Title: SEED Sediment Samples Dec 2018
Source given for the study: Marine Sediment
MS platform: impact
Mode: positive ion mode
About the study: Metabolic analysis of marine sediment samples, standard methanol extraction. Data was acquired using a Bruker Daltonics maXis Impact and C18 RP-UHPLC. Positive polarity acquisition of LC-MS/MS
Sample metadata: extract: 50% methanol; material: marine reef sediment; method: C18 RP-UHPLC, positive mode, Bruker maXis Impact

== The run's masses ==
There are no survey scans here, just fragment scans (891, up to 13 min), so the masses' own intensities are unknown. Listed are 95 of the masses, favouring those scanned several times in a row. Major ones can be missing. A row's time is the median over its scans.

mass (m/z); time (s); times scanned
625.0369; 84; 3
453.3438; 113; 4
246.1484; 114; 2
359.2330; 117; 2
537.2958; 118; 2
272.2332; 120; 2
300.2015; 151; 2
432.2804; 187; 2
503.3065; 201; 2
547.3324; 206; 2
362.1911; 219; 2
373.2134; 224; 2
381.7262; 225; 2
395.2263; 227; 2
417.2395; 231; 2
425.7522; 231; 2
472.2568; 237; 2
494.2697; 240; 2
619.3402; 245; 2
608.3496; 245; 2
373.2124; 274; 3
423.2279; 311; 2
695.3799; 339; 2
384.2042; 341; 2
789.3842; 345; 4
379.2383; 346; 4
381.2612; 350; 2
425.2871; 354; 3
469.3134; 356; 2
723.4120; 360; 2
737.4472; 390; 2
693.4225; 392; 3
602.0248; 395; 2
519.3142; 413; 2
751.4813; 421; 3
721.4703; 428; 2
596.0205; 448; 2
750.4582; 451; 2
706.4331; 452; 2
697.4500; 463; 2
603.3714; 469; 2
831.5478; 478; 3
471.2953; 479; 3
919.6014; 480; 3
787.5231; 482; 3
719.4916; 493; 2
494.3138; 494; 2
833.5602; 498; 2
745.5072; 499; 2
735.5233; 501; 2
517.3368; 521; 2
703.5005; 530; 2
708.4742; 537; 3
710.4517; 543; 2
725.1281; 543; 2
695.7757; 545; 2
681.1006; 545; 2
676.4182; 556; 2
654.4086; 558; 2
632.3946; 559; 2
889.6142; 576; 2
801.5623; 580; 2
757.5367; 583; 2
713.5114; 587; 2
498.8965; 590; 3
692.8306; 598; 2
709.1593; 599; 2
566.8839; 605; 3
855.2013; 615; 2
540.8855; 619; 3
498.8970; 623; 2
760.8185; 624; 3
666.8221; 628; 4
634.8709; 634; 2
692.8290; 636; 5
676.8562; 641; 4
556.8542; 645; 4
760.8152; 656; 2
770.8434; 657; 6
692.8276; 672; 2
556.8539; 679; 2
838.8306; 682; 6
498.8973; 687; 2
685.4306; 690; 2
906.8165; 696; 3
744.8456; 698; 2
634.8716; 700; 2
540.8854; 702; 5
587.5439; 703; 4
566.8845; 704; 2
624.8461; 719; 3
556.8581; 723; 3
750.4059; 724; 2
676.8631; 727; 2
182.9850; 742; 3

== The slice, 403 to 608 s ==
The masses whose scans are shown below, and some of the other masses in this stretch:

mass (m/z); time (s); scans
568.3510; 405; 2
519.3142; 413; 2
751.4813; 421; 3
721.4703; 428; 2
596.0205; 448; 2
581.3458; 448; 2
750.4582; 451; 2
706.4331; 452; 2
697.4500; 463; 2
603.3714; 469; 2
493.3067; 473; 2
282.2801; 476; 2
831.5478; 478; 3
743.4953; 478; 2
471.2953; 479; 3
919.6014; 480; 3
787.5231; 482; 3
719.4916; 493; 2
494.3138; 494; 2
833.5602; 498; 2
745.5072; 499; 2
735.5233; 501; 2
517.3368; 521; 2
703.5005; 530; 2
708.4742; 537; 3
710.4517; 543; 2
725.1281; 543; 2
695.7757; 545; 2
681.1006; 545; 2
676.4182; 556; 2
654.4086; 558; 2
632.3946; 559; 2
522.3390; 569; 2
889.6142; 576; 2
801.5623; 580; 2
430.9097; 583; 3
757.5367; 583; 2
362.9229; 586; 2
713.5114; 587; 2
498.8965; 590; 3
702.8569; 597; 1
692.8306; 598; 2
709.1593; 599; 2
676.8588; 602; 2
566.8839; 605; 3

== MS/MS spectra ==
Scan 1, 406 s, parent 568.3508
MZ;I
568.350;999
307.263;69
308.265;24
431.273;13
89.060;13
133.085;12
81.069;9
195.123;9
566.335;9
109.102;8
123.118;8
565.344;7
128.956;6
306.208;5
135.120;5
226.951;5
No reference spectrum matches. No formula scored well. Fragments with one fitting formula: 109.102 C8H13+, 81.069 C6H9+.

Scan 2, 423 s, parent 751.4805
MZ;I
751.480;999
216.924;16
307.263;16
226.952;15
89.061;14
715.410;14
Ion formula probably C36H72NaO14+. This scan alone may not settle the call.

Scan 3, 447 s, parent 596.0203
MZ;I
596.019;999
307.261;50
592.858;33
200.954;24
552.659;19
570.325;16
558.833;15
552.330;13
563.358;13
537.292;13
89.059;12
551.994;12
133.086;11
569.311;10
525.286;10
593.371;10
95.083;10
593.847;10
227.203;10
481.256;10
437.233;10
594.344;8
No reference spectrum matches. No formula scored well. Fragments with one fitting formula: 133.086 C6H13O3+, 89.059 C4H9O2+. Possible markers: 133.086 (polyethylene glycol unit), 89.059 (polyethylene glycol unit).

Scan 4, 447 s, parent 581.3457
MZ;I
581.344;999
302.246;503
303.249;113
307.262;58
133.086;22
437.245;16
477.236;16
Ion formula probably C33H50NaO7+. This scan alone may not settle the call.

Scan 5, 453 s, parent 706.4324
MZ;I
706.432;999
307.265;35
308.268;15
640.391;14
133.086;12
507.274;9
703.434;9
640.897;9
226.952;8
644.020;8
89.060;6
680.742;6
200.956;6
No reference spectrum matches. No formula scored well. Fragments with one fitting formula: 133.086 C6H13O3+, 89.060 C4H9O2+. Possible markers: 133.086 (polyethylene glycol unit), 89.060 (polyethylene glycol unit).

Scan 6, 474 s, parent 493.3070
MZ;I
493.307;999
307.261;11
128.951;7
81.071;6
Ion formula probably C30H41N2O4+. This scan alone may not settle the call.

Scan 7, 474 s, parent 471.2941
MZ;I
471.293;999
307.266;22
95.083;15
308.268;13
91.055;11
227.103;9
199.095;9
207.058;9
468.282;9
Ion formula probably C25H43O8+. This scan alone may not settle the call.

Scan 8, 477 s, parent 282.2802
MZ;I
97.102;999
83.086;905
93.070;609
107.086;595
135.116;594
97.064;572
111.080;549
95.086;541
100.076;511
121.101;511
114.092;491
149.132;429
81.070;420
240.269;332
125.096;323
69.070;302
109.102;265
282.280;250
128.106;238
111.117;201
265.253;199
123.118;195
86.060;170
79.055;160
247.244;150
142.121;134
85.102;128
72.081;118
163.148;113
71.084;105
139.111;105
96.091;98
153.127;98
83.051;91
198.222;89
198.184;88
A weak lead: FA 18:1 amide, C18H35NO, [M+H]+.
Peak assignments: 69.070 C5H9+; 72.081 C4H10N+; 79.055 C6H7+; 81.070 C6H9+; 83.086 C6H11+; 86.060 C4H8NO+; 93.070 C7H9+; 95.086 C7H11+; 97.064 C6H9O+; 97.102 C7H13+; 100.076 C5H10NO+; 107.086 C8H11+; 109.102 C8H13+; 111.080 C7H11O+; 111.117 C8H15+; 114.092 C6H12NO+; 121.101 C9H13+; 125.096 C8H13O+; 128.106 C7H14NO+; 135.116 C10H15+; 139.111 C9H15O+; 149.132 C11H17+; 153.127 C10H17O+; 198.184 C12H24NO+; 240.269 C16H34N+; 265.253 C18H33O+; 282.280 precursor

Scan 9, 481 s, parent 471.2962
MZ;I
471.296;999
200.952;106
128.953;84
Ion formula probably C25H43O8+. This scan alone may not settle the call.

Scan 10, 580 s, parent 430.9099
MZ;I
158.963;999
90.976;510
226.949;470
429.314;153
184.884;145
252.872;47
Reads as salt cluster ion.

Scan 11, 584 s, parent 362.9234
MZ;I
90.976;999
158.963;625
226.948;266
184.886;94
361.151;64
Reads as salt cluster ion.

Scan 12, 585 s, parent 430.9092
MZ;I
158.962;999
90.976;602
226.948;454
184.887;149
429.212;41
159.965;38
Reads as inorganic or metal-containing ion.

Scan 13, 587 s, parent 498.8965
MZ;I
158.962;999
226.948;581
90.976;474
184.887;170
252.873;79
Reads as inorganic or metal-containing ion.

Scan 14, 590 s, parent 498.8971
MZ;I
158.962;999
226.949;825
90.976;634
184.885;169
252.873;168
Reads as salt cluster ion.

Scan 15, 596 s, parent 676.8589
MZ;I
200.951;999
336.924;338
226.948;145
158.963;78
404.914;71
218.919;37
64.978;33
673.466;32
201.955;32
Reads as inorganic or metal-containing ion.

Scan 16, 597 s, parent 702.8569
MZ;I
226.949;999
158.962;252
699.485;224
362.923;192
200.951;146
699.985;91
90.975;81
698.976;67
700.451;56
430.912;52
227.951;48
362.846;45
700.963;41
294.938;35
Probably not a sample metabolite as such: salt cluster ion, C7H14O21P2Na9+. This scan alone may not settle the call.

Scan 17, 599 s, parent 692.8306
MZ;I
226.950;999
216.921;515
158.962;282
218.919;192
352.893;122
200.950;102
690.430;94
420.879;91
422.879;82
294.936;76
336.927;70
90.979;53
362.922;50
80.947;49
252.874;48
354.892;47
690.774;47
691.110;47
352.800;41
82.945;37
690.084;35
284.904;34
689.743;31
Reads as inorganic or metal-containing ion.

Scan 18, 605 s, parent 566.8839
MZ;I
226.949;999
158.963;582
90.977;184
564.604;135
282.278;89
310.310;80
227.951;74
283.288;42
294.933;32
Reads as salt cluster ion.

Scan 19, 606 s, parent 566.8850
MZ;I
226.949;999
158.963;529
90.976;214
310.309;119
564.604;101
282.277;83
Reads as salt cluster ion.

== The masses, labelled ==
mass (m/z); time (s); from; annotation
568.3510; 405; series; likely a PEG-type polymer or detergent, in a series with steps of C2H4O
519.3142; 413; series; likely a PEG-type polymer or detergent, in a series with steps of C2H4O
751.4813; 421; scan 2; tentatively C36H72NaO14+, in a PEG-type series, so probably a contaminant
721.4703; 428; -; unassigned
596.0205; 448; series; likely a PEG-type polymer or detergent, in a series with steps of C2H4O
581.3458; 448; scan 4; tentatively C33H50NaO7+, in a PEG-type series, so probably a contaminant
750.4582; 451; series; likely a PEG-type polymer or detergent, in a series with steps of C2H4O
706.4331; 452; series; likely a PEG-type polymer or detergent, in a series with steps of C2H4O
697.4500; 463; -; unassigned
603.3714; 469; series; likely a PEG-type polymer or detergent, in a series with steps of C2H4O
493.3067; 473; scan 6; tentatively C30H41N2O4+
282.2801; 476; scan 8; tentatively FA 18:1 amide, C18H35NO [M+H]+, usually a lab contaminant
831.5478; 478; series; likely a PEG-type polymer or detergent, in a series with steps of C2H4O
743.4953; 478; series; likely a PEG-type polymer or detergent, in a series with steps of C2H4O
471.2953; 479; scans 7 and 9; tentatively C25H43O8+, in a PEG-type series, so probably a contaminant
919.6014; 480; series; likely a PEG-type polymer or detergent, in a series with steps of C2H4O
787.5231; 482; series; likely a PEG-type polymer or detergent, in a series with steps of C2H4O
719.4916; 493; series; likely a PEG-type polymer or detergent, in a series with steps of C2H4O
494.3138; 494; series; likely a PEG-type polymer or detergent, in a series with steps of C2H4O
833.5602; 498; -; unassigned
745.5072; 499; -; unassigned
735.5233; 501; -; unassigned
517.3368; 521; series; likely a PEG-type polymer or detergent, in a series with steps of C2H4O
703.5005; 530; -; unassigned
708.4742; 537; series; likely a PEG-type polymer or detergent, in a series with steps of C2H4O
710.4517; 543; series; likely a PEG-type polymer or detergent, in a series with steps of C2H4O
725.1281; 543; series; likely a PEG-type polymer or detergent, in a series with steps of C2H4O
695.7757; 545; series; likely a PEG-type polymer or detergent, in a series with steps of C2H4O
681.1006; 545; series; likely a PEG-type polymer or detergent, in a series with steps of C2H4O
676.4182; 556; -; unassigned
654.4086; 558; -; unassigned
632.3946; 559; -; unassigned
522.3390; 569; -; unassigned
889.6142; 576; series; likely a PEG-type polymer or detergent, in a series with steps of C2H4O
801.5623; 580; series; likely a PEG-type polymer or detergent, in a series with steps of C2H4O
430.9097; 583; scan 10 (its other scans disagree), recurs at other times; probably a salt cluster ion (perhaps background, or a peak's tail)
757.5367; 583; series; likely a PEG-type polymer or detergent, in a series with steps of C2H4O
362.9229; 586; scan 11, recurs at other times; probably a salt cluster ion (perhaps background, or a peak's tail)
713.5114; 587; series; likely a PEG-type polymer or detergent, in a series with steps of C2H4O
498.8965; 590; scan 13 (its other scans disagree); probably an inorganic or metal-containing ion
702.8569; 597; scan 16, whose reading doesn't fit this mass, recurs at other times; unassigned (perhaps background, or a peak's tail)
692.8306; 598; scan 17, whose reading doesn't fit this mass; unassigned
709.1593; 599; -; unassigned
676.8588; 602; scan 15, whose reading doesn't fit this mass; unassigned
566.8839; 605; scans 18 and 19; probably a salt cluster ion